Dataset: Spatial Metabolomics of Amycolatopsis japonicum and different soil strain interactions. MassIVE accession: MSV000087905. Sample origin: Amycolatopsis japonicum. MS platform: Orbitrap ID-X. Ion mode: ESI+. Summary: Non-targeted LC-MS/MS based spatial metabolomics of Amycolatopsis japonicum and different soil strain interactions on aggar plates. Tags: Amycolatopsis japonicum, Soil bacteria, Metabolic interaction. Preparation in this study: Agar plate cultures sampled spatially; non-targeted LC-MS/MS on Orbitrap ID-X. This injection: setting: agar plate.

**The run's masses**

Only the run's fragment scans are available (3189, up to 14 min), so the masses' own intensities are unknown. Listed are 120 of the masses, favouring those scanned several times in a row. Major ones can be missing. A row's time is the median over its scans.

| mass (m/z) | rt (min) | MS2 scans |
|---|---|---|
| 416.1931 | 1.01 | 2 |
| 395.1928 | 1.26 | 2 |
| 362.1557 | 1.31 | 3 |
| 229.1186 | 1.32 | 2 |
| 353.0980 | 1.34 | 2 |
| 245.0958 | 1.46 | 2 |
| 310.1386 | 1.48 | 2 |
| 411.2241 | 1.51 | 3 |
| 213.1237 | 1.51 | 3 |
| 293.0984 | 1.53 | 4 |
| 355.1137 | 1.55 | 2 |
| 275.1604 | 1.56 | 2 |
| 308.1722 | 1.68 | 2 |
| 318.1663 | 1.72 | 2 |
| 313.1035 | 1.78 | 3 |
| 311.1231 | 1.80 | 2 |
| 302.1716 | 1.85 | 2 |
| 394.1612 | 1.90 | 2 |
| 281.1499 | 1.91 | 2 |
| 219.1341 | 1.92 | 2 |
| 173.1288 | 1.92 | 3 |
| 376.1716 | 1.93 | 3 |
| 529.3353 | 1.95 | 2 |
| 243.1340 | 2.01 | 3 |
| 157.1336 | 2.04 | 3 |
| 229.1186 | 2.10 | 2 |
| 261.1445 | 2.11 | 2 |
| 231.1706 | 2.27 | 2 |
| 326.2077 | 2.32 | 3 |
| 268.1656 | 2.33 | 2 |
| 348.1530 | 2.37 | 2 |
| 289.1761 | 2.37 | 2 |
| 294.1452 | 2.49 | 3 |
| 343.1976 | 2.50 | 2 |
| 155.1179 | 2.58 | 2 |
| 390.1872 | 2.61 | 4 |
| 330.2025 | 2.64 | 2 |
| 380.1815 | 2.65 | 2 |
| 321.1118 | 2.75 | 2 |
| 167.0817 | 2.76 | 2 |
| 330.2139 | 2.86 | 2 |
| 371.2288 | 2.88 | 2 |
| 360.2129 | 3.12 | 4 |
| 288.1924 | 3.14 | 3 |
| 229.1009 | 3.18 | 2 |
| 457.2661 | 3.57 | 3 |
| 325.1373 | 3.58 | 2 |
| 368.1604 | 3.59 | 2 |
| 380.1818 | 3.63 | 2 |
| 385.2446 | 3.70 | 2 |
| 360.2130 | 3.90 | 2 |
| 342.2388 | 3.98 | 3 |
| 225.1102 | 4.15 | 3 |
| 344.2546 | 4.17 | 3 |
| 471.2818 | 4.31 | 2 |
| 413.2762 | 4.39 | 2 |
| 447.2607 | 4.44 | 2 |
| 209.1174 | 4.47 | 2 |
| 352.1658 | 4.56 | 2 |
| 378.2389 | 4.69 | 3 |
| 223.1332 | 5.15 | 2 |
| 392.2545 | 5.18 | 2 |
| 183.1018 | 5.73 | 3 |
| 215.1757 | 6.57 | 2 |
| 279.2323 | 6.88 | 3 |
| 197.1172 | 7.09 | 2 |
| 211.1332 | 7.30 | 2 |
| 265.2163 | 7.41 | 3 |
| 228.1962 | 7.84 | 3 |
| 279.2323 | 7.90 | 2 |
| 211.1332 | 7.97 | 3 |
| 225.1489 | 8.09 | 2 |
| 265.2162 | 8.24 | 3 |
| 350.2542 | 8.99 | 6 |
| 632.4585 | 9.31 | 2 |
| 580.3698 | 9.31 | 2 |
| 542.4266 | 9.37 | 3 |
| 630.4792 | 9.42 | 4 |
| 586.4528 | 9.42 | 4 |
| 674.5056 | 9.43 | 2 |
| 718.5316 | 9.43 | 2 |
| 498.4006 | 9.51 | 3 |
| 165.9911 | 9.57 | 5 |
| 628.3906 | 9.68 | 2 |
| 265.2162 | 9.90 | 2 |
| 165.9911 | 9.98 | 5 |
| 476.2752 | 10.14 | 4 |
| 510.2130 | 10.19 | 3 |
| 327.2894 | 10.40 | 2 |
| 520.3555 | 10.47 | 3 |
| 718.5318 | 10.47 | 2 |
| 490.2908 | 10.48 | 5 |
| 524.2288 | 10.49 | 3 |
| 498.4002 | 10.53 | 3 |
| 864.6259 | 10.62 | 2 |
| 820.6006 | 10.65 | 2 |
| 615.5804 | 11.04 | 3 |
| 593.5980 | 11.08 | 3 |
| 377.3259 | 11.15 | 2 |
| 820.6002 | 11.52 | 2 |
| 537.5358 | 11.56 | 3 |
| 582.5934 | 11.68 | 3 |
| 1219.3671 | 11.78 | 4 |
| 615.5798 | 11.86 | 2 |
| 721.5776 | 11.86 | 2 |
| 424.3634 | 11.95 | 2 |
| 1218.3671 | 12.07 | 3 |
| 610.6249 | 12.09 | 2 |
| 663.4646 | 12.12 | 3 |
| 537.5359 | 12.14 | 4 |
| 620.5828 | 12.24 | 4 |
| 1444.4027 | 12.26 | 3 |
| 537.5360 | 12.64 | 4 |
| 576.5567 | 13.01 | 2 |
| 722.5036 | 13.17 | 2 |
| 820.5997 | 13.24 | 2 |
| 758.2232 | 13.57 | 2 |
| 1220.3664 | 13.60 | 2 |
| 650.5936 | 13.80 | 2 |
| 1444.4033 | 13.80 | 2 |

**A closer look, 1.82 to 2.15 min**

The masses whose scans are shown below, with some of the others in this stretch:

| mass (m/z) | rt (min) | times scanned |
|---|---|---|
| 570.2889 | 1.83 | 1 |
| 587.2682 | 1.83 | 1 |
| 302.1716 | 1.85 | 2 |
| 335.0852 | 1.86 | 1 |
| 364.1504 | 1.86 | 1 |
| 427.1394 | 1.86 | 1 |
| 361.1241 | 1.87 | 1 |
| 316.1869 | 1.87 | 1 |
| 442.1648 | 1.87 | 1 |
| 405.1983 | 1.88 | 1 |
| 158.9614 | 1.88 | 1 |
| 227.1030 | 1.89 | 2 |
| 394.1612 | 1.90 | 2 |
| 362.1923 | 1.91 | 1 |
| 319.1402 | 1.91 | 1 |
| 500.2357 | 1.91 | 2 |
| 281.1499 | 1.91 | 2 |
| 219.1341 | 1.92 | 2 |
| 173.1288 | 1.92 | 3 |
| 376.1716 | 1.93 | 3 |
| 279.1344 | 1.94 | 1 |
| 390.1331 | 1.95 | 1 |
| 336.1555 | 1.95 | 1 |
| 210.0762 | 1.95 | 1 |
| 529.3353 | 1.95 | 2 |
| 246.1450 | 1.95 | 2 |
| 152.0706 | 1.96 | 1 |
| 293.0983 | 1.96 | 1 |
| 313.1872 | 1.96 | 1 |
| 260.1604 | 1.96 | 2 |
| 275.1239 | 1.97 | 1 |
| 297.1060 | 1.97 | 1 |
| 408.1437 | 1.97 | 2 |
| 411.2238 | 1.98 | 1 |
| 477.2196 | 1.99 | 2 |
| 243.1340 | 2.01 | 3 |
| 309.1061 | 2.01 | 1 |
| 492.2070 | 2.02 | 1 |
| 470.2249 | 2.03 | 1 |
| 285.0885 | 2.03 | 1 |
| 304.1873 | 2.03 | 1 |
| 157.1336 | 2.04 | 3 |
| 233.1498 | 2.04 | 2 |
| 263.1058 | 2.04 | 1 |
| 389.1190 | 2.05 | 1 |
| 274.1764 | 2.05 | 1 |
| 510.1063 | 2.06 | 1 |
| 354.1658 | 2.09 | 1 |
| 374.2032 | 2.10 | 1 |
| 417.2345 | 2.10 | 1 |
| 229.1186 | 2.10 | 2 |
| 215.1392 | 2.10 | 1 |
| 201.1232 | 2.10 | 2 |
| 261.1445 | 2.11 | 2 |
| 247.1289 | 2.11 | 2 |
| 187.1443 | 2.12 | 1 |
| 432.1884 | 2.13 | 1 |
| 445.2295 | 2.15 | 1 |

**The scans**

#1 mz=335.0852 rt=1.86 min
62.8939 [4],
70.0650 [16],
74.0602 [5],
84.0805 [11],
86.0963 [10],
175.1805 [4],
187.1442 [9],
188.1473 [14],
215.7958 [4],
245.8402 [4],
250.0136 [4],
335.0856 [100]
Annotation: The ion is C13H16N2NaO7+. This ion alone may not settle the call.

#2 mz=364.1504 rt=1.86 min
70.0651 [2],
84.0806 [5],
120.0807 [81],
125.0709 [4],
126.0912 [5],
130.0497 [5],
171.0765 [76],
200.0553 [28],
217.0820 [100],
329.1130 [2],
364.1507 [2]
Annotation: Likely formula C17H21N3O6 ([M+H]+, ion C17H22N3O6+). Estimated probability 0.71. Class: Carboxylic acids and derivatives.
Possible structures for C17H21N3O6 [M+H]+ (probability):
- 12% COC(=O)C=CC(=O)NCC(NC(=O)C(N)Cc1ccccc1)C(=O)O
- 3% NC(Cc1ccccc1)C(=O)NC(CN1C(=O)CCC1C(=O)O)C(=O)O (in silico)
- 3% C=C(NC(=O)C(N)Cc1ccccc1)C(=O)NC(CCC(=O)O)C(=O)O (in silico)
- 82% none of these
Peaks:
- 364.1507 C17H22N3O6+ (precursor)
- 217.0820 C8H13N2O5+ (C9H9NO lost)
- 200.0553 C8H10NO5+ (C9H12N2O lost)
- 171.0765 C7H11N2O3+ (C10H11NO3 lost)
- 130.0497 C5H8NO3+
- 126.0912 C7H12NO+
- 125.0709 C6H9N2O+
- 120.0807 C8H10N+
- 84.0806 C5H10N+

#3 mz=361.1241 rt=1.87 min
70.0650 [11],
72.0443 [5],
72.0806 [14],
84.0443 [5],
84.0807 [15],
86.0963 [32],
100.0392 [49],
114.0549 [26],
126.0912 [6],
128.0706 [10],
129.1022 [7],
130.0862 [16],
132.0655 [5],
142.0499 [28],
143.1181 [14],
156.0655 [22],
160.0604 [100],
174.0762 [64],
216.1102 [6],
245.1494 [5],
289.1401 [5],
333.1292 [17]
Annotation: Tentative composition C14H21N2O9+. This ion alone may not settle the call. Estimated probability 0.54.
Peaks:
- 333.1292 C13H21N2O8+ (CO lost)
- 289.1401 C12H21N2O6+ (C2O3 lost)
- 245.1494 C11H21N2O4+ (C3O5 lost)
- 174.0762 C7H12NO4+ (C7H9NO5 lost)
- 160.0604 C6H10NO4+
- 156.0655 C7H10NO3+
- 143.1181 C7H15N2O+
- 142.0499 C6H8NO3+
- 132.0655 C5H10NO3+
- 130.0862 C6H12NO2+
- 129.1022 C6H13N2O+
- 128.0706 C6H10NO2+
- 126.0912 C7H12NO+
- 114.0549 C5H8NO2+
- 100.0392 C4H6NO2+
- 86.0963 C5H12N+
- 84.0807 C5H10N+
- 84.0443 C4H6NO+
- 72.0806 C4H10N+
- 72.0443 C3H6NO+
- 70.0650 C4H8N+

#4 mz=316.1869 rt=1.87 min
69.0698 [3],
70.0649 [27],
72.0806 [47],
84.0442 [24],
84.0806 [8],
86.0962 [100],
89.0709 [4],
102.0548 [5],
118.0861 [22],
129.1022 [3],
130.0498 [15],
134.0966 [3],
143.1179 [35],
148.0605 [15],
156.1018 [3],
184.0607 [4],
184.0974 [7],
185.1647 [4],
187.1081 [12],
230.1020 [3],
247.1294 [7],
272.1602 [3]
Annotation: Likely formula C14H25N3O5 ([M+H]+, ion C14H26N3O5+). Estimated probability 0.75.
Peaks:
- 247.1294 C10H19N2O5+ (C4H7N lost)
- 187.1081 C8H15N2O3+ (C6H11NO2 lost)
- 184.0974 C9H14NO3+ (C5H12N2O2 lost)
- 148.0605 C5H10NO4+ (C9H16N2O lost)
- 143.1179 C7H15N2O+ (C7H11NO4 lost)
- 130.0498 C5H8NO3+ (C9H18N2O2 lost)
- 118.0861 C5H12NO2+ (C9H14N2O3 lost)
- 102.0548 C4H8NO2+
- 86.0962 C5H12N+
- 84.0806 C5H10N+
- 84.0442 C4H6NO+
- 72.0806 C4H10N+
- 70.0649 C4H8N+

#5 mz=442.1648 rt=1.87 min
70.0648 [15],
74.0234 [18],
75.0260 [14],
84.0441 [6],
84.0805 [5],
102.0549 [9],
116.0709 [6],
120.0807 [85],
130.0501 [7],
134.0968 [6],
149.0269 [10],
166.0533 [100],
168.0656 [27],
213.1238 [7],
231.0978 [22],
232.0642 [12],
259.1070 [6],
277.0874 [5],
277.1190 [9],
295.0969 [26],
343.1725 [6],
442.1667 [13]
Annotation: Likely formula C19H27N3O7S ([M+H]+, ion C19H28N3O7S+). Estimated probability 0.99. Class: Carboxylic acids and derivatives.
Peaks:
- 442.1667 C19H28N3O7S+ (precursor)
- 295.0969 C18H15O4+
- 277.1190 C14H17N2O4+ (C5H11NO3S lost)
- 259.1070 C14H15N2O3+ (C5H13NO4S lost)
- 232.0642 C9H14NO4S+
- 231.0978 C9H15N2O5+
- 213.1238 C10H17N2O3+
- 168.0656 C8H10NO3+
- 166.0533 C5H12NO3S+
- 149.0269 C5H9O3S+
- 134.0968 C9H12N+
- 130.0501 C5H8NO3+
- 120.0807 C8H10N+
- 116.0709 C5H10NO2+
- 102.0549 C4H8NO2+
- 84.0805 C5H10N+
- 84.0441 C4H6NO+
- 75.0260 C3H7S+
- 74.0234 C2H4NO2+
- 70.0648 C4H8N+

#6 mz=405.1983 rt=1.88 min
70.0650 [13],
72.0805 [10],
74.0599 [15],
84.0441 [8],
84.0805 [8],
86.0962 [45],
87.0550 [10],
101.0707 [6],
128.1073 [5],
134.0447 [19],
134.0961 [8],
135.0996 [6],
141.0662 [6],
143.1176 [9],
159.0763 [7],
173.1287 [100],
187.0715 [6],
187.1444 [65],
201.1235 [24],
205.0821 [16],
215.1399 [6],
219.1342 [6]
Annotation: Likely formula C16H28N4O8 ([M+H]+, ion C16H29N4O8+). Estimated probability 0.99.
Peaks:
- 219.1342 C9H19N2O4+ (C7H10N2O4 lost)
- 205.0821 C7H13N2O5+
- 201.1235 C9H17N2O3+
- 187.1444 C9H19N2O2+
- 187.0715 C7H11N2O4+
- 173.1287 C8H17N2O2+
- 159.0763 C6H11N2O3+
- 143.1176 C7H15N2O+
- 141.0662 C6H9N2O2+
- 134.0961 C9H12N+
- 134.0447 C4H8NO4+
- 128.1073 C7H14NO+
- 101.0707 C4H9N2O+
- 87.0550 C3H7N2O+
- 86.0962 C5H12N+
- 84.0805 C5H10N+
- 84.0441 C4H6NO+
- 74.0599 C3H8NO+
- 72.0805 C4H10N+
- 70.0650 C4H8N+

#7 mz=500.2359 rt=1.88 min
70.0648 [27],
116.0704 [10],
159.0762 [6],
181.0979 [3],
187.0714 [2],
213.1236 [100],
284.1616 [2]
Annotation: The ion is C21H34N5O9+. Estimated probability 0.98.
Peaks:
- 213.1236 C10H17N2O3+
- 159.0762 C6H11N2O3+
- 116.0704 C5H10NO2+
- 70.0648 C4H8N+

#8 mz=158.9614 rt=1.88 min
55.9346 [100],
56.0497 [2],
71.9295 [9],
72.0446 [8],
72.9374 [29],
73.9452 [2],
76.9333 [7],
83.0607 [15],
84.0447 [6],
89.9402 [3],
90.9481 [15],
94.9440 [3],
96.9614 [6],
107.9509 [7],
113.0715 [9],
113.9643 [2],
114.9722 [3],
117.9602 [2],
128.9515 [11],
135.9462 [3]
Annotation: Likely salt cluster ion. Estimated probability 0.80.

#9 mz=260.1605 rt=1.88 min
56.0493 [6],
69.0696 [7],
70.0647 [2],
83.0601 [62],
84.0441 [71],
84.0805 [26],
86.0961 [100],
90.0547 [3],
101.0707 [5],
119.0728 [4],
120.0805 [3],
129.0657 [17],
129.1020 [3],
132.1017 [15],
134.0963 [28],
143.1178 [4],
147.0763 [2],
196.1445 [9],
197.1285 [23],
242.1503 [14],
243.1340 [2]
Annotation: Likely formula C11H21N3O4 ([M+H]+, ion C11H22N3O4+). Estimated probability 0.96. Class: Carboxylic acids and derivatives.
Possible structures for C11H21N3O4 [M+H]+ (probability):
- 13% Gln-Ile, CCC(C)C(NC(=O)C(N)CCC(N)=O)C(=O)O
- 4% Gln-Leu, CC(C)CC(NC(=O)C(N)CCC(N)=O)C(=O)O
- 83% none of these
Peaks:
- 242.1503 C11H20N3O3+ (H2O lost)
- 197.1285 C10H17N2O2+ (CH5NO2 lost)
- 196.1445 C10H18N3O+ (CH2O2 + H2O lost)
- 143.1178 C7H15N2O+ (C4H7NO3 lost)
- 134.0963 C9H12N+
- 132.1017 C6H14NO2+ (C5H8N2O2 lost)
- 129.0657 C5H9N2O2+ (C6H13NO2 lost)
- 101.0707 C4H9N2O+ (C7H13NO3 lost)
- 86.0961 C5H12N+ (C6H10N2O4 lost)
- 84.0805 C5H10N+ (C6H12N2O4 lost)
- 84.0441 C4H6NO+ (C7H16N2O3 lost)
- 83.0601 C4H7N2+ (C7H15NO4 lost)
- 69.0696 C5H9+ (C6H13N3O4 lost)
- 56.0493 C3H6N+

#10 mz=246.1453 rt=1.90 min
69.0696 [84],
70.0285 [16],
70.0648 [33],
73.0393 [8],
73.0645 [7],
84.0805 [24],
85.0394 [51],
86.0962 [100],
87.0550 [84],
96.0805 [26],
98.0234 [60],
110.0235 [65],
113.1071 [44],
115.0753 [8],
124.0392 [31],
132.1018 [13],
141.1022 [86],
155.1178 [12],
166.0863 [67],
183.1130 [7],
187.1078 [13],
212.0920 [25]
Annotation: Likely formula C10H19N3O4 ([M+H]+, ion C10H20N3O4+). Estimated probability 0.97. Class: Carboxylic acids and derivatives.
Possible structures for C10H19N3O4 [M+H]+ (probability):
- 18% Asparaginyl-Isoleucine, CCC(C)C(NC(=O)C(N)CC(N)=O)C(=O)O
- 4% Asn-Leu, CC(C)CC(NC(=O)C(N)CC(N)=O)C(=O)O
- 78% none of these
Peaks:
- 187.1078 C8H15N2O3+ (C2H5NO lost)
- 183.1130 C9H15N2O2+ (CH5NO2 lost)
- 166.0863 C9H12NO2+
- 155.1178 C8H15N2O+ (C2H5NO3 lost)
- 141.1022 C7H13N2O+ (C3H7NO3 lost)
- 132.1018 C6H14NO2+ (C4H6N2O2 lost)
- 124.0392 C6H6NO2+
- 115.0753 C6H11O2+ (C4H9N3O2 lost)
- 113.1071 C6H13N2+ (C4H7NO4 lost)
- 110.0235 C5H4NO2+
- 98.0234 C4H4NO2+ (C6H16N2O2 lost)
- 96.0805 C6H10N+ (C4H10N2O4 lost)
- 87.0550 C3H7N2O+ (C7H13NO3 lost)
- 86.0962 C5H12N+ (C5H8N2O4 lost)
- 85.0394 C3H5N2O+ (C7H15NO3 lost)
- 84.0805 C5H10N+ (C5H10N2O4 lost)
- 73.0645 C4H9O+ (C6H11N3O3 lost)
- 73.0393 C2H5N2O+ (C8H15NO3 lost)
- 70.0648 C4H8N+ (C6H12N2O4 lost)
- 70.0285 C3H4NO+ (C7H16N2O3 lost)
- 69.0696 C5H9+ (C5H11N3O4 lost)

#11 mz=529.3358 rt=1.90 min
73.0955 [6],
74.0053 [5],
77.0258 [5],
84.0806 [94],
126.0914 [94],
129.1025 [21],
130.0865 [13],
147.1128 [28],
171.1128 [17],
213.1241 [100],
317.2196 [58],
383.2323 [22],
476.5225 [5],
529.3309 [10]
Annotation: Likely formula C24H44N6O7 ([M+H]+, ion C24H45N6O7+). Estimated probability 0.98.
Peaks:
- 529.3309 C24H45N6O7+ (precursor)
- 213.1241 C10H17N2O3+
- 171.1128 C8H15N2O2+
- 147.1128 C6H15N2O2+
- 130.0865 C6H12NO2+
- 129.1025 C6H13N2O+
- 126.0914 C7H12NO+
- 84.0806 C5H10N+

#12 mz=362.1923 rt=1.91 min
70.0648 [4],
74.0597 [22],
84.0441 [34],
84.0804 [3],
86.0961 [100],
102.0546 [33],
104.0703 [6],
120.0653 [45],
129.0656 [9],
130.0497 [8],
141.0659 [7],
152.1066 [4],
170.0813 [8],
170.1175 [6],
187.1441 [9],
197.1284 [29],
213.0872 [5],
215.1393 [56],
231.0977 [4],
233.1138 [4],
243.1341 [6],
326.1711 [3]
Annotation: Likely formula C15H27N3O7 ([M+H]+, ion C15H28N3O7+). Estimated probability 0.96.
Possible structures for C15H27N3O7 [M+H]+ (probability):
- 25% Ile-Glu-Thr, CCC(C)C(N)C(=O)NC(CCC(=O)O)C(=O)NC(C(=O)O)C(C)O
- 5% Leu-Glu-Thr, CC(C)CC(N)C(=O)NC(CCC(=O)O)C(=O)NC(C(=O)O)C(C)O
- 70% none of these
Peaks:
- 243.1341 C11H19N2O4+ (C4H9NO3 lost)
- 231.0977 C9H15N2O5+ (C6H13NO2 lost)
- 215.1393 C10H19N2O3+ (C5H9NO4 lost)
- 213.0872 C9H13N2O4+ (C6H15NO3 lost)
- 197.1284 C10H17N2O2+ (C5H11NO5 lost)
- 187.1441 C9H19N2O2+ (C6H9NO5 lost)
- 170.1175 C9H16NO2+ (C6H12N2O5 lost)
- 170.0813 C8H12NO3+ (C7H16N2O4 lost)
- 141.0659 C6H9N2O2+
- 130.0497 C5H8NO3+
- 129.0656 C5H9N2O2+
- 120.0653 C4H10NO3+
- 104.0703 C4H10NO2+
- 102.0546 C4H8NO2+
- 86.0961 C5H12N+
- 84.0441 C4H6NO+
- 74.0597 C3H8NO+

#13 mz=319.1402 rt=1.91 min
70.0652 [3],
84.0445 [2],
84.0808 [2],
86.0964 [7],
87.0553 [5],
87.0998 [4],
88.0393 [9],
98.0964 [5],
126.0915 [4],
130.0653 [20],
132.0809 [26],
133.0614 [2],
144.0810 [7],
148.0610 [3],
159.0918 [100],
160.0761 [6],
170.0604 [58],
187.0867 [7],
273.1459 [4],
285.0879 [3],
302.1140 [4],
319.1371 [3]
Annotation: [M+H]+ of C15H18N4O4; probably Trp-Asn, NC(=O)CC(NC(=O)C(N)Cc1c[nH]c2ccccc12)C(=O)O or a near isomer. Estimated probability 0.77. Class: Carboxylic acids and derivatives.
Peaks:
- 319.1371 C15H19N4O4+ (precursor)
- 302.1140 C15H16N3O4+ (NH3 lost)
- 187.0867 C11H11N2O+ (C4H8N2O3 lost)
- 170.0604 C11H8NO+ (C4H11N3O3 lost)
- 160.0761 C10H10NO+ (C5H9N3O3 lost)
- 159.0918 C10H11N2+ (C5H8N2O4 lost)
- 144.0810 C10H10N+ (C5H9N3O4 lost)
- 132.0809 C9H10N+ (C6H9N3O4 lost)
- 130.0653 C9H8N+ (C6H11N3O4 lost)
- 98.0964 C6H12N+
- 88.0393 C3H6NO2+
- 87.0553 C3H7N2O+
- 86.0964 C5H12N+

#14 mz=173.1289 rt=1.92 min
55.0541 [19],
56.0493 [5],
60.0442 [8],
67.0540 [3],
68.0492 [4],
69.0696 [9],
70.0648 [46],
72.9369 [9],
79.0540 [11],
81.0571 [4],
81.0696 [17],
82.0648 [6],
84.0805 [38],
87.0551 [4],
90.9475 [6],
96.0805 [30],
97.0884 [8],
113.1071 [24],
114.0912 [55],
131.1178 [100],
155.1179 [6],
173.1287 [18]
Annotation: The ion is C8H17N2O2+. Estimated probability 1.00.
Peaks:
- 173.1287 C8H17N2O2+ (precursor)
- 155.1179 C8H15N2O+ (H2O lost)
- 131.1178 C6H15N2O+ (C2H2O lost)
- 114.0912 C6H12NO+ (C2H5NO lost)
- 113.1071 C6H13N2+ (C2H4O2 lost)
- 96.0805 C6H10N+ (C2H7NO2 lost)
- 84.0805 C5H10N+ (C3H7NO2 lost)
- 82.0648 C5H8N+ (C3H9NO2 lost)
- 81.0696 C6H9+ (C2H8N2O2 lost)
- 79.0540 C6H7+
- 70.0648 C4H8N+ (C4H9NO2 lost)
- 69.0696 C5H9+ (C3H8N2O2 lost)
- 68.0492 C4H6N+ (C4H11NO2 lost)
- 60.0442 C2H6NO+ (C6H11NO lost)
- 56.0493 C3H6N+ (C5H11NO2 lost)
- 55.0541 C4H7+ (C4H10N2O2 lost)

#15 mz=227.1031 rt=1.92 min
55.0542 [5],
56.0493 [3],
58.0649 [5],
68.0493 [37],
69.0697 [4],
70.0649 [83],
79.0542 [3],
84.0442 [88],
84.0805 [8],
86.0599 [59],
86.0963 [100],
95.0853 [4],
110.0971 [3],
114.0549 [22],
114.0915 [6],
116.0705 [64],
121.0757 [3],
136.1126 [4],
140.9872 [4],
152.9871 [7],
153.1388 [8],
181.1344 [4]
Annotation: Likely formula C10H14N2O4 ([M+H]+, ion C10H15N2O4+). Estimated probability 0.84. Class: Carboxylic acids and derivatives.
Possible structures for C10H14N2O4 [M+H]+ (probability):
- 8% PyroGlu-Pro, O=C1CCC(C(=O)N2CCCC2C(=O)O)N1
- 3% O=C(O)C1CCC(=O)N1C(=O)C1CCCN1
- 89% none of these
Peaks:
- 116.0705 C5H10NO2+ (C5H5NO2 lost)
- 114.0915 C6H12NO+ (C4H3NO3 lost)
- 114.0549 C5H8NO2+ (C5H7NO2 lost)
- 86.0963 C5H12N+ (C5H3NO4 lost)
- 86.0599 C4H8NO+ (C6H7NO3 lost)
- 84.0805 C5H10N+ (C5H5NO4 lost)
- 84.0442 C4H6NO+ (C6H9NO3 lost)
- 70.0649 C4H8N+ (C6H7NO4 lost)
- 69.0697 C5H9+ (C5H6N2O4 lost)
- 68.0493 C4H6N+ (C6H9NO4 lost)
- 58.0649 C3H8N+ (C7H7NO4 lost)
- 55.0542 C4H7+ (C6H8N2O4 lost)

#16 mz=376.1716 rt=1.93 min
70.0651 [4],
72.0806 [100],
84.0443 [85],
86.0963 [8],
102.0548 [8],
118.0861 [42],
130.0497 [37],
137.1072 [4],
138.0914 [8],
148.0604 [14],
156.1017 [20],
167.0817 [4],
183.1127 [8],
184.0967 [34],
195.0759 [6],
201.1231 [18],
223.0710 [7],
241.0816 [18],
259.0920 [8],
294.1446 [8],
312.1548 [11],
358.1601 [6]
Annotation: Likely formula C15H25N3O8 ([M+H]+, ion C15H26N3O8+). Estimated probability 1.00. Class: Carboxylic acids and derivatives.
Possible structures for C15H25N3O8 [M+H]+ (probability):
- 6% Glu-Glu-Val, CC(C)C(NC(=O)C(CCC(=O)O)NC(=O)C(N)CCC(=O)O)C(=O)O
- 5% CC(C)C(NC(=O)CCC(N)C(=O)NC(CCC(=O)O)C(=O)O)C(=O)O (in silico)
- 89% none of these
Peaks:
- 358.1601 C15H24N3O7+ (H2O lost)
- 312.1548 C14H22N3O5+ (CH2O2 + H2O lost)
- 294.1446 C14H20N3O4+
- 259.0920 C10H15N2O6+ (C5H11NO2 lost)
- 241.0816 C10H13N2O5+ (C5H13NO3 lost)
- 201.1231 C9H17N2O3+ (C6H9NO5 lost)
- 195.0759 C9H11N2O3+ (C6H15NO5 lost)
- 184.0967 C9H14NO3+ (C6H12N2O5 lost)
- 183.1127 C9H15N2O2+ (C6H11NO6 lost)
- 167.0817 C8H11N2O2+
- 156.1017 C8H14NO2+
- 148.0604 C5H10NO4+
- 138.0914 C8H12NO+
- 137.1072 C8H13N2+
- 130.0497 C5H8NO3+
- 118.0861 C5H12NO2+
- 102.0548 C4H8NO2+
- 86.0963 C5H12N+
- 84.0443 C4H6NO+
- 72.0806 C4H10N+
- 70.0651 C4H8N+

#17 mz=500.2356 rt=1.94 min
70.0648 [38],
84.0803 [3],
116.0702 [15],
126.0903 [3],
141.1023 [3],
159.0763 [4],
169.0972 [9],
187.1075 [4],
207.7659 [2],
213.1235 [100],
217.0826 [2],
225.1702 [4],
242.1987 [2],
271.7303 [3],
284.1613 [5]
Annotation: Likely formula C21H33N5O9 ([M+H]+, ion C21H34N5O9+). Estimated probability 0.96.
Possible structures for C21H33N5O9 [M+H]+ (probability):
- 13% CC(NC(=O)C(N)CC(=O)O)C(=O)NC(C(=O)N1CCCC1C(=O)N1CCCC1C(=O)O)C(C)O (in silico)
- 87% none of these
Peaks:
- 213.1235 C10H17N2O3+
- 169.0972 C8H13N2O2+
- 159.0763 C6H11N2O3+
- 116.0702 C5H10NO2+
- 70.0648 C4H8N+

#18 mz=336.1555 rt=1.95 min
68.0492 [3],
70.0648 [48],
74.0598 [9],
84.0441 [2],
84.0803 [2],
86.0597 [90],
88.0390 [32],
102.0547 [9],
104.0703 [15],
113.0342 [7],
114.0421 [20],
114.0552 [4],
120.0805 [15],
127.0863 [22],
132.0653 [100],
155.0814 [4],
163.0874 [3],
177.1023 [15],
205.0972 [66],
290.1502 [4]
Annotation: Likely formula C16H21N3O5 ([M+H]+, ion C16H22N3O5+). Estimated probability 0.86. Class: Carboxylic acids and derivatives.
Peaks:
- 205.0972 C11H13N2O2+ (C5H9NO3 lost)
- 177.1023 C10H13N2O+ (C6H9NO4 lost)
- 155.0814 C7H11N2O2+ (C9H11NO3 lost)
- 132.0653 C5H10NO3+
- 127.0863 C6H11N2O+
- 120.0805 C8H10N+
- 113.0342 C4H5N2O2+
- 104.0703 C4H10NO2+
- 102.0547 C4H8NO2+
- 88.0390 C3H6NO2+
- 86.0597 C4H8NO+
- 74.0598 C3H8NO+
- 70.0648 C4H8N+

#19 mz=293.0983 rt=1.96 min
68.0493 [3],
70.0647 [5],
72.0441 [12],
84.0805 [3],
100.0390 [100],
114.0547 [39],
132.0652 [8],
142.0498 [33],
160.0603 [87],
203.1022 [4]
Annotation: [M+H]+, C10H16N2O8, C(=O)(O)CC(NCCNC(CC(=O)O)C(=O)O)C(=O)O, EDDS [level 2]. (Organic acids and derivatives / Carboxylic acids and derivatives).
Peaks:
- 203.1022 C8H15N2O4+ (C2H2O4 lost)
- 160.0603 C6H10NO4+ (*CCNC(CC(=O)O)C(=O)O)
- 142.0498 C6H8NO3+ (C4H9NO5 lost)
- 132.0652 C5H10NO3+ (C5H7NO5 lost)
- 114.0547 C5H8NO2+ (C5H9NO6 lost)
- 100.0390 C4H6NO2+ (C6H11NO6 lost)
- 72.0441 C3H6NO+
- 70.0647 C4H8N+
- 68.0493 C4H6N+

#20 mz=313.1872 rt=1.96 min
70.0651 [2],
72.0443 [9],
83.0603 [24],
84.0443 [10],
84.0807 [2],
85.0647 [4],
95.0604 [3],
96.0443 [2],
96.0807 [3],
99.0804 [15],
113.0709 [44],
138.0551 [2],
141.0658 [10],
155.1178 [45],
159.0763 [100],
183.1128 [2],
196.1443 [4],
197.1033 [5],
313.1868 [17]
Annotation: Likely formula C14H24N4O4 ([M+H]+, ion C14H25N4O4+). Estimated probability 0.75. Class: Carboxylic acids and derivatives.
Peaks:
- 313.1868 C14H25N4O4+ (precursor)
- 197.1033 C8H13N4O2+ (C6H12O2 lost)
- 196.1443 C10H18N3O+ (C4H7NO3 lost)
- 159.0763 C6H11N2O3+ (C8H14N2O lost)
- 155.1178 C8H15N2O+ (C6H10N2O3 lost)
- 141.0658 C6H9N2O2+ (C8H16N2O2 lost)
- 113.0709 C5H9N2O+
- 99.0804 C6H11O+
- 85.0647 C5H9O+
- 84.0443 C4H6NO+
- 83.0603 C4H7N2+
- 72.0443 C3H6NO+

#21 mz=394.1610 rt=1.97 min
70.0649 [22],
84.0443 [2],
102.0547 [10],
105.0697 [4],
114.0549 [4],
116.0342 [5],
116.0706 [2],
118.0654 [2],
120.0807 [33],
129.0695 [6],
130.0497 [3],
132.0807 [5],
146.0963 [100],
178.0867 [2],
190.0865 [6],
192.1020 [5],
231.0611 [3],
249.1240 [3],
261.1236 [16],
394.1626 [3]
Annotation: Tentative composition C18H24N3O7+. Estimated probability 0.51.
Peaks:
- 394.1626 C18H24N3O7+ (precursor)
- 261.1236 C14H17N2O3+ (C4H7NO4 lost)
- 192.1020 C11H14NO2+
- 190.0865 C11H12NO2+
- 146.0963 C10H12N+
- 132.0807 C9H10N+
- 129.0695 C10H9+
- 120.0807 C8H10N+
- 116.0342 C4H6NO3+
- 114.0549 C5H8NO2+
- 102.0547 C4H8NO2+
- 70.0649 C4H8N+

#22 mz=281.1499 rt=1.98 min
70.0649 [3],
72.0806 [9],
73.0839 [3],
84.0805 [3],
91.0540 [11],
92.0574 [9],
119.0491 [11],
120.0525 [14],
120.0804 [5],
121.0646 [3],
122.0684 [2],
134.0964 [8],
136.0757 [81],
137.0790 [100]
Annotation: [M+H]+ of C14H20N2O4; probably Tyrosyl-Valine, CC(C)C(NC(=O)C(N)Cc1ccc(O)cc1)C(=O)O or a near isomer. Estimated probability 0.74. Class: Carboxylic acids and derivatives.
Peaks:
- 136.0757 C8H10NO+ (C6H11NO3 lost)
- 134.0964 C9H12N+ (C5H9NO4 lost)
- 120.0804 C8H10N+ (C6H11NO4 lost)
- 119.0491 C8H7O+ (C6H14N2O3 lost)
- 91.0540 C7H7+ (C7H14N2O4 lost)
- 72.0806 C4H10N+

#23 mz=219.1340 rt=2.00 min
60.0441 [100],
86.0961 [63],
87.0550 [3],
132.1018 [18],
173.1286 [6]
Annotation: Level 2: Serylleucine | C9H18N2O4 | [M+H]+ | CC(C)CC(NC(=O)C(N)CO)C(=O)O No standard was run, so an isomer is possible. (Carboxylic acids and derivatives).
Peaks:
- 173.1286 C8H17N2O2+ (CH2O2 lost)
- 132.1018 C6H14NO2+ (C3H5NO2 lost)
- 87.0550 C3H7N2O+ (C6H12O3 lost)
- 86.0961 C5H12N+ (C4H7NO4 lost)
- 60.0441 C2H6NO+ (C7H13NO3 lost)

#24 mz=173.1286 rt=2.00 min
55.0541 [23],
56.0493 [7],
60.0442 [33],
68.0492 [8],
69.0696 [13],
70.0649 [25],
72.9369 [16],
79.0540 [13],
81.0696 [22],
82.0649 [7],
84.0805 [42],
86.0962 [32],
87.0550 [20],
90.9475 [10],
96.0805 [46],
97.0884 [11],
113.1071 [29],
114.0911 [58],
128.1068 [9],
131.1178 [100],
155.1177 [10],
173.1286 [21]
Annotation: Likely formula C8H16N2O2 ([M+H]+, ion C8H17N2O2+). Estimated probability 0.96.
Peaks:
- 173.1286 C8H17N2O2+ (precursor)
- 155.1177 C8H15N2O+ (H2O lost)
- 131.1178 C6H15N2O+ (C2H2O lost)
- 128.1068 C7H14NO+ (CH3NO lost)
- 114.0911 C6H12NO+ (C2H5NO lost)
- 113.1071 C6H13N2+ (C2H4O2 lost)
- 96.0805 C6H10N+ (C2H7NO2 lost)
- 87.0550 C3H7N2O+ (C5H10O lost)
- 86.0962 C5H12N+ (C3H5NO2 lost)
- 84.0805 C5H10N+ (C3H7NO2 lost)
- 82.0649 C5H8N+ (C3H9NO2 lost)
- 81.0696 C6H9+ (C2H8N2O2 lost)
- 79.0540 C6H7+
- 70.0649 C4H8N+ (C4H9NO2 lost)
- 69.0696 C5H9+ (C3H8N2O2 lost)
- 68.0492 C4H6N+ (C4H11NO2 lost)
- 60.0442 C2H6NO+ (C6H11NO lost)
- 56.0493 C3H6N+ (C5H11NO2 lost)
- 55.0541 C4H7+ (C4H10N2O2 lost)

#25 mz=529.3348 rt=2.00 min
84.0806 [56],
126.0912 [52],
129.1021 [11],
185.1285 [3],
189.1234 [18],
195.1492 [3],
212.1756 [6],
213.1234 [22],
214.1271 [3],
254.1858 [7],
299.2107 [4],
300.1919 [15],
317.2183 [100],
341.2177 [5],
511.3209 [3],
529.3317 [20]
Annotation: Likely formula C24H44N6O7 ([M+H]+, ion C24H45N6O7+). Estimated probability 0.97. Class: Carboxylic acids and derivatives.
Peaks:
- 529.3317 C24H45N6O7+ (precursor)
- 341.2177 C16H29N4O4+ (C8H16N2O3 lost)
- 317.2183 C14H29N4O4+
- 300.1919 C14H26N3O4+
- 254.1858 C13H24N3O2+
- 213.1234 C10H17N2O3+
- 212.1756 C11H22N3O+
- 189.1234 C8H17N2O3+
- 129.1021 C6H13N2O+
- 126.0912 C7H12NO+
- 84.0806 C5H10N+

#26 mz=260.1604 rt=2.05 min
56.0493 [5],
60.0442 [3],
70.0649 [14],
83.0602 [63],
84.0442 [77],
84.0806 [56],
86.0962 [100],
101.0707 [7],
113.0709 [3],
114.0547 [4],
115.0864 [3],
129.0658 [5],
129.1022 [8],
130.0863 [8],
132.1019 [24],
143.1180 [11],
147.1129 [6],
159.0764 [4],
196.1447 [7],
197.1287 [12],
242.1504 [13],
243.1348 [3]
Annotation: Likely formula C11H21N3O4 ([M+H]+, ion C11H22N3O4+). Estimated probability 0.95. Class: Carboxylic acids and derivatives.
Peaks:
- 242.1504 C11H20N3O3+ (H2O lost)
- 197.1287 C10H17N2O2+ (CH5NO2 lost)
- 196.1447 C10H18N3O+ (CH2O2 + H2O lost)
- 147.1129 C6H15N2O2+ (C5H7NO2 lost)
- 143.1180 C7H15N2O+ (C4H7NO3 lost)
- 132.1019 C6H14NO2+ (C5H8N2O2 lost)
- 130.0863 C6H12NO2+ (C5H10N2O2 lost)
- 129.1022 C6H13N2O+ (C5H9NO3 lost)
- 129.0658 C5H9N2O2+ (C6H13NO2 lost)
- 101.0707 C4H9N2O+ (C7H13NO3 lost)
- 86.0962 C5H12N+ (C6H10N2O4 lost)
- 84.0806 C5H10N+ (C6H12N2O4 lost)
- 84.0442 C4H6NO+ (C7H16N2O3 lost)
- 83.0602 C4H7N2+ (C7H15NO4 lost)
- 70.0649 C4H8N+ (C7H14N2O4 lost)
- 56.0493 C3H6N+

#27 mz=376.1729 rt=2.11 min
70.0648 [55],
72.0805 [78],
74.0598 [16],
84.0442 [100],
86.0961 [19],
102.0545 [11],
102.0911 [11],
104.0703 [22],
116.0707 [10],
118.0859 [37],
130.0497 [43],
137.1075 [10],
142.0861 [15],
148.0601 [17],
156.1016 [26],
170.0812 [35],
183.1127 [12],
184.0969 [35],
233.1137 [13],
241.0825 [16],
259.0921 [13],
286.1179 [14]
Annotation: Likely formula C15H25N3O8 ([M+H]+, ion C15H26N3O8+). Estimated probability 0.95.
Possible structures for C15H25N3O8 [M+H]+ (probability):
- 6% Glu-Glu-Val, CC(C)C(NC(=O)C(CCC(=O)O)NC(=O)C(N)CCC(=O)O)C(=O)O
- 5% CC(C)C(NC(=O)CCC(N)C(=O)NC(CCC(=O)O)C(=O)O)C(=O)O (in silico)
- 89% none of these
Peaks:
- 286.1179 C15H16N3O3+
- 259.0921 C10H15N2O6+ (C5H11NO2 lost)
- 241.0825 C10H13N2O5+ (C5H13NO3 lost)
- 233.1137 C9H17N2O5+ (C6H9NO3 lost)
- 184.0969 C9H14NO3+ (C6H12N2O5 lost)
- 183.1127 C9H15N2O2+ (C6H11NO6 lost)
- 170.0812 C8H12NO3+
- 156.1016 C8H14NO2+
- 148.0601 C5H10NO4+
- 142.0861 C7H12NO2+
- 137.1075 C8H13N2+
- 130.0497 C5H8NO3+
- 118.0859 C5H12NO2+
- 116.0707 C5H10NO2+
- 104.0703 C4H10NO2+
- 102.0911 C5H12NO+
- 102.0545 C4H8NO2+
- 86.0961 C5H12N+
- 84.0442 C4H6NO+
- 74.0598 C3H8NO+
- 72.0805 C4H10N+
- 70.0648 C4H8N+

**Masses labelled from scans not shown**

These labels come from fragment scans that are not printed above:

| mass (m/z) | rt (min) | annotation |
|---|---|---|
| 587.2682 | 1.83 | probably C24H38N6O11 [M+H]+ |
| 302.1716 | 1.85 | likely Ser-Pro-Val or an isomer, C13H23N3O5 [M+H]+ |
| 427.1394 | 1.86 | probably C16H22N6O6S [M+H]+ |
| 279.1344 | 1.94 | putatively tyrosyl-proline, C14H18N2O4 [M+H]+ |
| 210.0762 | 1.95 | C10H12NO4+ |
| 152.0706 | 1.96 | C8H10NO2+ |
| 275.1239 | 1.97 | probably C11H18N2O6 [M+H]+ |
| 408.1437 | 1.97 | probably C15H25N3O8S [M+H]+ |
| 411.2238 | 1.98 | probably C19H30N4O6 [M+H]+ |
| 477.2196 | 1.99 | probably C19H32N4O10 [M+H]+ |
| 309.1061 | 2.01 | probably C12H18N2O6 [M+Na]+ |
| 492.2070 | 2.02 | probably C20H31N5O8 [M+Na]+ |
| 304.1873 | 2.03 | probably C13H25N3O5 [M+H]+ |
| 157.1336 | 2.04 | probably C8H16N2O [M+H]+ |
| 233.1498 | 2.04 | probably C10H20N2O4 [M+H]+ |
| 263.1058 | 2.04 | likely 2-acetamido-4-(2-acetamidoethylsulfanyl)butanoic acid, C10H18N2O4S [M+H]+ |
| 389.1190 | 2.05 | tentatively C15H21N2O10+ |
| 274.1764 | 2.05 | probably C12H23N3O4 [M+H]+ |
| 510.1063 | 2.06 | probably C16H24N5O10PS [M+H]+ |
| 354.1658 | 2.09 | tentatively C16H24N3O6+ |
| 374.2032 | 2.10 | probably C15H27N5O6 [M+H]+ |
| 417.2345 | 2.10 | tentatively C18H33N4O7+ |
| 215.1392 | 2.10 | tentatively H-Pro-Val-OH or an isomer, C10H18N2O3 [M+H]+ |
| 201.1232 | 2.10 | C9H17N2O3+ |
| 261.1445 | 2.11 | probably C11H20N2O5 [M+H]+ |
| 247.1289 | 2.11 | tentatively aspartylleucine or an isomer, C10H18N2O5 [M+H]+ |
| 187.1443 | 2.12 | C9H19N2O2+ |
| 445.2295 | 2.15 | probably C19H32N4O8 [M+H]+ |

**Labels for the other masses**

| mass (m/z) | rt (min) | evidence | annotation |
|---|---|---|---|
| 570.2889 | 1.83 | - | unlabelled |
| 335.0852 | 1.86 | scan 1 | probably C13H16N2NaO7+ |
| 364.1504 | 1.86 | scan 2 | probably C17H21N3O6 [M+H]+ |
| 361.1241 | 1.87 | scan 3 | tentatively C14H21N2O9+ |
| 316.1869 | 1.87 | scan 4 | probably C14H25N3O5 [M+H]+ |
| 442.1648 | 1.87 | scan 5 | probably C19H27N3O7S [M+H]+ |
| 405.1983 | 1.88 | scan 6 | probably C16H28N4O8 [M+H]+ |
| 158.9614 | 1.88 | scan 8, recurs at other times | probably a salt cluster ion (perhaps background, or a peak's tail) |
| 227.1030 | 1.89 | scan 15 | probably C10H14N2O4 [M+H]+ |
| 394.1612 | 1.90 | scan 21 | tentatively C18H24N3O7+ |
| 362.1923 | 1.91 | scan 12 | probably C15H27N3O7 [M+H]+ |
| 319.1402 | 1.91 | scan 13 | likely Trp-Asn or an isomer, C15H18N4O4 [M+H]+ |
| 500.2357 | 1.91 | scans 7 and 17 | probably C21H33N5O9 [M+H]+ |
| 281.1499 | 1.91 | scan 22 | likely Tyrosyl-Valine or an isomer, C14H20N2O4 [M+H]+ |
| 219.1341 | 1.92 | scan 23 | putatively Serylleucine or an isomer, C9H18N2O4 [M+H]+ |
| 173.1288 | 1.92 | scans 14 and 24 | probably C8H16N2O2 [M+H]+ |
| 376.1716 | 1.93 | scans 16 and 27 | probably C15H25N3O8 [M+H]+ |
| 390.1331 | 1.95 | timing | probably [M+H-H2O]+ of the molecule that gives 408.1437 (C15H25N3O8S) |
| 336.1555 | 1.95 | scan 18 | probably C16H21N3O5 [M+H]+ |
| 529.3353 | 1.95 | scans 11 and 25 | probably C24H44N6O7 [M+H]+ |
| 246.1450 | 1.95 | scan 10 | probably C10H19N3O4 [M+H]+ |
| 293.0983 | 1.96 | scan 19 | putatively EDDS, C10H16N2O8 [M+H]+ |
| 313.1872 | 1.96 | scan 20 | probably C14H24N4O4 [M+H]+ |
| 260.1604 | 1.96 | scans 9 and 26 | probably C11H21N3O4 [M+H]+ |
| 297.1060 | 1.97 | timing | probably [M+Na]+ of the molecule that gives 275.1239 (C11H18N2O6) |
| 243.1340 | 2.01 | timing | probably [M+H-NH3]+ of the molecule that gives 260.1604 (C11H21N3O4) |
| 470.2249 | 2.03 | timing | probably [M+H]+ of the molecule that gives 492.2070 (C20H31N5O8) |
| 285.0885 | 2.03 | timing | probably [M+Na]+ of the molecule that gives 263.1058 (C10H18N2O4S) |
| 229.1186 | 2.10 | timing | probably [M+H-H2O]+ of the molecule that gives 247.1289 (tentatively aspartylleucine or an isomer) |
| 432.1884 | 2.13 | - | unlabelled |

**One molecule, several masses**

- At 1.96 min, 2 masses probably come from one molecule, C11H21N3O4: 260.1604 [M+H]+ and 243.1340 [M+H-NH3]+.
- At 1.97 min, 2 masses probably come from one molecule, C11H18N2O6: 275.1239 [M+H]+ and 297.1060 [M+Na]+.
- At 1.97 min, 2 masses probably come from one molecule, C15H25N3O8S: 408.1437 [M+H]+ and 390.1331 [M+H-H2O]+.
- At 2.02 min, 2 masses probably come from one molecule, C20H31N5O8: 492.2070 [M+Na]+ and 470.2249 [M+H]+.
- At 2.04 min, 2 masses probably come from one molecule, likely 2-acetamido-4-(2-acetamidoethylsulfanyl)butanoic acid (C10H18N2O4S): 263.1058 [M+H]+ and 285.0885 [M+Na]+.
- At 2.11 min, 2 masses probably come from one molecule, tentatively aspartylleucine or an isomer (C10H18N2O5): 247.1289 [M+H]+ and 229.1186 [M+H-H2O]+.